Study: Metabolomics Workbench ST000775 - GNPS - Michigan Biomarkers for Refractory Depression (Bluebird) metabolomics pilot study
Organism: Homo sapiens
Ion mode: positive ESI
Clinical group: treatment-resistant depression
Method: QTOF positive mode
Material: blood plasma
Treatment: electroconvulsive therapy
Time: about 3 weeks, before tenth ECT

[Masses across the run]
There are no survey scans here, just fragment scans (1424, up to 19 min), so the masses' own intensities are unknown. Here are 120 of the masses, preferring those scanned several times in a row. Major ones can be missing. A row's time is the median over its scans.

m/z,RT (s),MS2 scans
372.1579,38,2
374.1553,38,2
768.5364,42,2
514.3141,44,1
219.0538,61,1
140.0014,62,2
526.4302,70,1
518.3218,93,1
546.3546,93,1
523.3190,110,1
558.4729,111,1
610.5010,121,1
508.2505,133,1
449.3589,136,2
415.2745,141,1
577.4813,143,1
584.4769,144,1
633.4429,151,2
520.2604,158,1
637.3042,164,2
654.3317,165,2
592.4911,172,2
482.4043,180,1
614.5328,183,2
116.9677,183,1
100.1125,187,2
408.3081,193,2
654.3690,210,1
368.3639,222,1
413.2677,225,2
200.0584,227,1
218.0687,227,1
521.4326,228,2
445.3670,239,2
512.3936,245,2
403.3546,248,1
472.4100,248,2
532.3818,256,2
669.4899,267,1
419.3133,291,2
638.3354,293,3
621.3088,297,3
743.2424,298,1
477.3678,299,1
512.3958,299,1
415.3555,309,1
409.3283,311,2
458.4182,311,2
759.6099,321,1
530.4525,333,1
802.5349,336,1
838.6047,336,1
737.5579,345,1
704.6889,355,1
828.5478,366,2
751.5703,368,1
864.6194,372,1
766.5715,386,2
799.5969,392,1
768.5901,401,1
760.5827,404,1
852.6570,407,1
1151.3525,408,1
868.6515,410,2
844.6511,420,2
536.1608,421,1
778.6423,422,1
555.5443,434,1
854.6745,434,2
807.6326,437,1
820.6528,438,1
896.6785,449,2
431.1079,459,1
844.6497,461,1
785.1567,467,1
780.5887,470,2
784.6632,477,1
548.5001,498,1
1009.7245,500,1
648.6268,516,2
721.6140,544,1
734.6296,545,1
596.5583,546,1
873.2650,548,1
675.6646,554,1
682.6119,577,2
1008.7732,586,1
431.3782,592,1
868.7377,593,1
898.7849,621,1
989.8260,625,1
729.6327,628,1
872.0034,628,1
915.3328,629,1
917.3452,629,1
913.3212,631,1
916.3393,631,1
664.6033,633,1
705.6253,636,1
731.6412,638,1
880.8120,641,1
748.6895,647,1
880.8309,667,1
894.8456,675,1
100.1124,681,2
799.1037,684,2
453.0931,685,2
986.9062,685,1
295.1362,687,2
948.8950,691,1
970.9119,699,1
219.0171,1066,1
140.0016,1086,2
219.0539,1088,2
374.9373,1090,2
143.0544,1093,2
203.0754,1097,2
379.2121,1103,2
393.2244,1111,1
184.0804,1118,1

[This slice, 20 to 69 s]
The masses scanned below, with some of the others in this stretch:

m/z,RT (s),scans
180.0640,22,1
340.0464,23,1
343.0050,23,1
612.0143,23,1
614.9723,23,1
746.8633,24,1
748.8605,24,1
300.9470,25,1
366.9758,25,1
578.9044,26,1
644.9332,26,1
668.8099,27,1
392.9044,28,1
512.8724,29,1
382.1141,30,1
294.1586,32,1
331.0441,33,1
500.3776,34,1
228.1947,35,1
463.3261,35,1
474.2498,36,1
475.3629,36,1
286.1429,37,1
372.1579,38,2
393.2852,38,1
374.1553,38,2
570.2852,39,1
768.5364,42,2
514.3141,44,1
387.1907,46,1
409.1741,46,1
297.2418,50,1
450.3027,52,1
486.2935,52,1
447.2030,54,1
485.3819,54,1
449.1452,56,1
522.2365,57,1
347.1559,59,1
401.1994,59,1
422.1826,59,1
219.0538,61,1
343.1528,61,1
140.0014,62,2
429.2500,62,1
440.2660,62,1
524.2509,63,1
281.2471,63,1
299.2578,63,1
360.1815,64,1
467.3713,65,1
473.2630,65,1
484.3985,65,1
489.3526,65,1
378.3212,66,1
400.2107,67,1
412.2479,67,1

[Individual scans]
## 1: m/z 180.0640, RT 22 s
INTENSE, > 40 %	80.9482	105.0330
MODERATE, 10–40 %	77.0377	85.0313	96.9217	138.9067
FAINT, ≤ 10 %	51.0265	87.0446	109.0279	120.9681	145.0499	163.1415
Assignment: Best ion formula, uncertain: C9H10NO3+. The call may need more than this one scan. Much of the strong signal is not assigned to this ion.

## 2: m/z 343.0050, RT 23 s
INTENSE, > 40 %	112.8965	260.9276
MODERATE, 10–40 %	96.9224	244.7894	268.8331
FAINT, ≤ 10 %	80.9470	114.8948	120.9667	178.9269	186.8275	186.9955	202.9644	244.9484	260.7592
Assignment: Reads as inorganic or metal-containing ion.

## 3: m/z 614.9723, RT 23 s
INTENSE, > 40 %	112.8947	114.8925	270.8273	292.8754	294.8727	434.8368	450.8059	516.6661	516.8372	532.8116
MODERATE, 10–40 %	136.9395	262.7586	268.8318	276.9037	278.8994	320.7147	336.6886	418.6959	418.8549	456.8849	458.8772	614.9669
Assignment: Reads as inorganic or metal-containing ion.

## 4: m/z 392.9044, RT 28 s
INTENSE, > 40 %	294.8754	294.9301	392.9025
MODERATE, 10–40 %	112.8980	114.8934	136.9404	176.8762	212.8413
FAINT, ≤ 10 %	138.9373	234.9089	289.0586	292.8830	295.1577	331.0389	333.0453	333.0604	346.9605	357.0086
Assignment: Reads as inorganic or metal-containing ion.

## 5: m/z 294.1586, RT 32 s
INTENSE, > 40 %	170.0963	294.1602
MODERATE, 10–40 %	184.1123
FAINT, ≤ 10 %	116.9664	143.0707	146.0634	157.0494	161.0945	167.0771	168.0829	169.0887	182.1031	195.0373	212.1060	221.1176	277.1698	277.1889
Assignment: Tentative formulas, best first: C18H20N3O+ 0.84. The first would be C18H19N3O as [M+H]+. Under C18H20N3O+: fragments: 184.1123 C13H14N+, 170.0963 C12H12N+. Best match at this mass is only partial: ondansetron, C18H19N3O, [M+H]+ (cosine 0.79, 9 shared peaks).

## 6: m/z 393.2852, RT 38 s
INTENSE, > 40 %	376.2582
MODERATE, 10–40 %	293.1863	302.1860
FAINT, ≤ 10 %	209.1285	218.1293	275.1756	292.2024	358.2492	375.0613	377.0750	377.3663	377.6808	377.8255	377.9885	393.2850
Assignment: [M+NH4]+ of C21H33N3O3; best candidate, uncertain: CC(C)(C)C(=O)Nc1cc(NC(=O)C(C)(C)C)cc(NC(=O)C(C)(C)C)c1.
Chance of each structure for C21H33N3O3 [M+NH4]+:
CC(C)(C)C(=O)Nc1cc(NC(=O)C(C)(C)C)cc(NC(=O)C(C)(C)C)c1 0.63
N-[3,5-bis(2-methylbutanoylamino)phenyl]-2-methylbutanamide, CCC(C)C(=O)Nc1cc(NC(=O)C(C)CC)cc(NC(=O)C(C)CC)c1 0.05
something else 0.32
Peak assignments:
393.2850: C21H37N4O3+ (precursor)
376.2582: C21H34N3O3+ (NH3 lost)
358.2492: C21H32N3O2+ (H2O + NH3 lost)
293.1863: C16H25N2O3+ (C5H12N2 lost)
292.2024: C16H26N3O2+ (C5H11NO lost)
275.1756: C16H23N2O2+ (C5H14N2O lost)
209.1285: C11H17N2O2+ (C10H20N2O lost)

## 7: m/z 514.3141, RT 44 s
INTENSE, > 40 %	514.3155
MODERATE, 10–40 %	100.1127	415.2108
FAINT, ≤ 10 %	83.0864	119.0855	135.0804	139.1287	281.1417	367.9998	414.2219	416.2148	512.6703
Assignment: Small ions: 119.0855 C9H11+, 100.1127 C6H14N+, 83.0864 C6H11+. Tentative formulas, best first: C30H44NO6+ 0.39.

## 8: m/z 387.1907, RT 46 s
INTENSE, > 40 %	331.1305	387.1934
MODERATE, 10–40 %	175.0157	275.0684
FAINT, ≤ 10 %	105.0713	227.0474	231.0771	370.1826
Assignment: Precursor loses C4H8 to 331.1305. Tentative formulas, best first: C19H32O6P+ 0.17.

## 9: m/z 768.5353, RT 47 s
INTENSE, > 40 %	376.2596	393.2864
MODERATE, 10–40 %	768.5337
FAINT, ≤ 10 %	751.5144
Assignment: Elutes with scan 6, and the two masses fit one molecule, C21H33N3O3, as [M+NH4]+ there and [2M+NH4]+ here. That would make the ion C42H70N7O6+.
Peak assignments:
768.5337: C42H70N7O6+ (precursor)
751.5144: C42H67N6O6+ (NH3 lost)
393.2864: C21H37N4O3+
376.2596: C21H34N3O3+

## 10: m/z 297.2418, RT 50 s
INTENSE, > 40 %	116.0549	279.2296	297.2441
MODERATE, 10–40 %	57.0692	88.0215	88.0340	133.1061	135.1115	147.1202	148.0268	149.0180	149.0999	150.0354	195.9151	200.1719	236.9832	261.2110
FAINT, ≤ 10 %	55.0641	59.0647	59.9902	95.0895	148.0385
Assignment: Best ion formula, uncertain: C18H33O3+. Much of the strong signal is not assigned to this ion.

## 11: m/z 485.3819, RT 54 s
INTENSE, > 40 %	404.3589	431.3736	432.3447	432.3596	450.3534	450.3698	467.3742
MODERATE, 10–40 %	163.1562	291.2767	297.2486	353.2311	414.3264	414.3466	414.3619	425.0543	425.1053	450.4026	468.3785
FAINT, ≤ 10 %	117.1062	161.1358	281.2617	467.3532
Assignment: Precursor loses H2O to 467.3742. Small ions: 163.1562 C6H19N4O+.

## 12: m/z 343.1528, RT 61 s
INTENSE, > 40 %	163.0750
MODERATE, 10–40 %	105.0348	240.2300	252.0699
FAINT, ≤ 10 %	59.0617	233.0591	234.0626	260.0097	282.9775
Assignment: [M+H]+ of C20H22O5; best candidate, uncertain: Di(propylene glycol) dibenzoate, CC(COCC(C)OC(=O)c1ccccc1)OC(=O)c1ccccc1. This scan alone may not settle the call.
Chance of each structure for C20H22O5 [M+H]+:
Di(propylene glycol) dibenzoate, CC(COCC(C)OC(=O)c1ccccc1)OC(=O)c1ccccc1 0.57
2-(2-benzoyloxypropoxy)propyl benzoate, CC(COC(=O)c1ccccc1)OCC(C)OC(=O)c1ccccc1 0.10
3-(3-benzoyloxypropoxy)propyl benzoate, O=C(OCCCOCCCOC(=O)c1ccccc1)c1ccccc1 0.09
2-(1-benzoyloxypropan-2-yloxy)propyl benzoate, CC(COC(=O)c1ccccc1)OC(C)COC(=O)c1ccccc1 0.08
something else 0.16
Peak assignments:
163.0750: C10H11O2+ (C10H12O3 lost)
105.0348: C7H5O+

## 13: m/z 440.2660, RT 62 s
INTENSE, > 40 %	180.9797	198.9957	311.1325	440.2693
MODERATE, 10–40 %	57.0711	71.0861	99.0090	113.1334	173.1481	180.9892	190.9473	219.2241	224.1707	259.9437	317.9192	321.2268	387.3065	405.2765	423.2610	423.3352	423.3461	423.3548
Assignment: Best ion formula, uncertain: C20H42NO7S+.

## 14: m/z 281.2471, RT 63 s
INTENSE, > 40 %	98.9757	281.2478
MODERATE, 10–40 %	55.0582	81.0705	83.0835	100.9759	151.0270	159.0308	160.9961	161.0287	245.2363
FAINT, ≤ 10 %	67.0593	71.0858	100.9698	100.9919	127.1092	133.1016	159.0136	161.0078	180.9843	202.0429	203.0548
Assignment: Best ion formula, uncertain: C18H33O2+.

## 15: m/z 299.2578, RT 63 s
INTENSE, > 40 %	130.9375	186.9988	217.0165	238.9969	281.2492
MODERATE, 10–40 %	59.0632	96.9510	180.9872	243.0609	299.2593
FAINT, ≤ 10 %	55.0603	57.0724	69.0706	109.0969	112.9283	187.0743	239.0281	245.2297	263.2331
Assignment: Best ion formula, uncertain: C18H35O3+. Much of the strong signal is not assigned to this ion.

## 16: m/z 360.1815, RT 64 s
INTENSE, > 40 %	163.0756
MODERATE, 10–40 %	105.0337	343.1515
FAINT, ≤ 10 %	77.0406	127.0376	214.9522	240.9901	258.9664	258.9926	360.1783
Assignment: Elutes with scan 12, and the two masses fit one molecule, C20H22O5, as [M+H]+ there and [M+NH4]+ here. [M+NH4]+ of C20H22O5; a weak lead is Di(propylene glycol) dibenzoate, CC(COCC(C)OC(=O)c1ccccc1)OC(=O)c1ccccc1 or something close to it.
Chance of each structure for C20H22O5 [M+NH4]+:
Di(propylene glycol) dibenzoate, CC(COCC(C)OC(=O)c1ccccc1)OC(=O)c1ccccc1 0.40
3-(3-benzoyloxypropoxy)propyl benzoate, O=C(OCCCOCCCOC(=O)c1ccccc1)c1ccccc1 0.08
2-(2-benzoyloxypropoxy)propyl benzoate, CC(COC(=O)c1ccccc1)OCC(C)OC(=O)c1ccccc1 0.04
2-(1-benzoyloxypropan-2-yloxy)propyl benzoate, CC(COC(=O)c1ccccc1)OC(C)COC(=O)c1ccccc1 0.03
something else 0.45
Peak assignments:
360.1783: C20H26NO5+ (precursor)
163.0756: C10H11O2+ (C10H15NO3 lost)
105.0337: C7H5O+

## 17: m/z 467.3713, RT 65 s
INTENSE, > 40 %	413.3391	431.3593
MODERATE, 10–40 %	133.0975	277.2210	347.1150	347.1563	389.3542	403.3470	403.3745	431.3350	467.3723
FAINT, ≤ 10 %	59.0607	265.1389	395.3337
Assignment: Best ion formula, uncertain: C28H51O5+. This scan alone may not settle the call.

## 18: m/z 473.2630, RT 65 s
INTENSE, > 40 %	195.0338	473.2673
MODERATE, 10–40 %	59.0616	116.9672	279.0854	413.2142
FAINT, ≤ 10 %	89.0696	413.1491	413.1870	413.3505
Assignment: Composition C22H43NaO7P+; not identified further. This ion alone may not settle the call.

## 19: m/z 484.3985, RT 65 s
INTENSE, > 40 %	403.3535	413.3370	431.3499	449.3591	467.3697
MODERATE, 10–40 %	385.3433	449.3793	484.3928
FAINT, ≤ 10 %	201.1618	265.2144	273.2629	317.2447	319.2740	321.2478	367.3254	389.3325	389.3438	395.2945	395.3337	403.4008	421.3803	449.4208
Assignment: Not annotated.

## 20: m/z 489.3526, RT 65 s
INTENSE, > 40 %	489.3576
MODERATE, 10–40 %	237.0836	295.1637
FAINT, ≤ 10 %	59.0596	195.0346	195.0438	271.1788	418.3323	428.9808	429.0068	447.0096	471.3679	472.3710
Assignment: Best ion formula, uncertain: C28H50NaO5+. This ion alone may not settle the call.

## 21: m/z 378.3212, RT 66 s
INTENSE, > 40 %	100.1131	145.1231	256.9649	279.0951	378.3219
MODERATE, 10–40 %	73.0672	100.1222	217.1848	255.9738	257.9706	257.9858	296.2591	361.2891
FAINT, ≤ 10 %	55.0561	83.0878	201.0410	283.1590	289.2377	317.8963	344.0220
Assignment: Small ions: 145.1231 C8H17O2+, 100.1131 C6H14N+.

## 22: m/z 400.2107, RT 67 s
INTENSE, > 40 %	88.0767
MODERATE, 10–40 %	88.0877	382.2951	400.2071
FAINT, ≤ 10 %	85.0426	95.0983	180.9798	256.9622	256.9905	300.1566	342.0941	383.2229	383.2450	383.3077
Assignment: Small ions: 88.0877 C3H10N3+, 88.0767 C4H10NO+.

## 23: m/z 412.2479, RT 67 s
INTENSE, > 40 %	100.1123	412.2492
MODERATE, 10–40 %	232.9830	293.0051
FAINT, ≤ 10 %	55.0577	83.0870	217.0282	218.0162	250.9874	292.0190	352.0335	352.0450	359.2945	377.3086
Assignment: Small ions: 100.1123 C6H14N+. Tentative formulas, best first: C25H34NO4+ 0.08.

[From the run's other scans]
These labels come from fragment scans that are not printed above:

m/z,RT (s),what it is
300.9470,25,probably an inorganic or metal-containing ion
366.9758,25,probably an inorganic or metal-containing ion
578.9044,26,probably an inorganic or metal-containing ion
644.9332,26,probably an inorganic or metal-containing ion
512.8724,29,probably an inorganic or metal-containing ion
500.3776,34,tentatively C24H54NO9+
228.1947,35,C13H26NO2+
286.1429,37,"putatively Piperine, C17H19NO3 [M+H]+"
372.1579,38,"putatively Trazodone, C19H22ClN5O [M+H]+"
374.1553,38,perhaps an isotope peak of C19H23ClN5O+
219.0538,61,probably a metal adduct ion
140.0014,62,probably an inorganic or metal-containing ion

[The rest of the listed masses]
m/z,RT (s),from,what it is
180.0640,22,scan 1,tentatively C9H10NO3+ (the spectrum may be mixed)
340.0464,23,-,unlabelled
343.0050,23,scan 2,probably an inorganic or metal-containing ion
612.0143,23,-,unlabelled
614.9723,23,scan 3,probably an inorganic or metal-containing ion
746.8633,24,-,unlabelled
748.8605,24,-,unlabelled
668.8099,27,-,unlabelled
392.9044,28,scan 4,probably an inorganic or metal-containing ion
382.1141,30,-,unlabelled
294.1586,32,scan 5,unlabelled
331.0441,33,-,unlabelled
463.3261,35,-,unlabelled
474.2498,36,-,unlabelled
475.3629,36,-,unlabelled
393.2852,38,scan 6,"tentatively CC(C)(C)C(=O)Nc1cc(NC(=O)C(C)(C)C)cc(NC(=O)C(C)(C)C)c1, C21H33N3O3 [M+NH4]+, usually a lab contaminant"
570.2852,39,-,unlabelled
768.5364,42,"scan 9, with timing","probably [2M+NH4]+ of the molecule that gives 393.2852 (C21H33N3O3), usually a lab contaminant"
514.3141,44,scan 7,unlabelled
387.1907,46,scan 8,unlabelled
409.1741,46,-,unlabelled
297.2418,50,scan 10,tentatively C18H33O3+ (the spectrum may be mixed)
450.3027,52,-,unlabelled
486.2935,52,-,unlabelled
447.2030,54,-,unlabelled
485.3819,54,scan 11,unlabelled
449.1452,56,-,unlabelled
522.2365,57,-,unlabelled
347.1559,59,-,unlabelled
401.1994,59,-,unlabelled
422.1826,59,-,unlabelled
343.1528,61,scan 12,"tentatively Di(propylene glycol) dibenzoate, C20H22O5 [M+H]+, usually a lab contaminant"
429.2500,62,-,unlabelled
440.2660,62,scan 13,tentatively C20H42NO7S+
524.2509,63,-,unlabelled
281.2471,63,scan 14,tentatively C18H33O2+
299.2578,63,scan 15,tentatively C18H35O3+ (the spectrum may be mixed)
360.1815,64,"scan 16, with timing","probably [M+NH4]+ of the molecule that gives 343.1528 (tentatively Di(propylene glycol) dibenzoate), usually a lab contaminant"
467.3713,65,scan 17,tentatively C28H51O5+
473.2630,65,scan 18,probably C22H43NaO7P+
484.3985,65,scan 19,unlabelled
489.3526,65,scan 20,tentatively C28H50NaO5+
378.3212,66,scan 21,unlabelled
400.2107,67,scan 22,unlabelled
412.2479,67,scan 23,unlabelled

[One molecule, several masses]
- At 38 s, 2 masses probably come from one molecule, tentatively CC(C)(C)C(=O)Nc1cc(NC(=O)C(C)(C)C)cc(NC(=O)C(C)(C)C)c1 (C21H33N3O3), usually a lab contaminant: 393.2852 [M+NH4]+ and 768.5364 [2M+NH4]+.
- At 61 s, 2 masses probably come from one molecule, tentatively Di(propylene glycol) dibenzoate (C20H22O5), usually a lab contaminant: 343.1528 [M+H]+ and 360.1815 [M+NH4]+.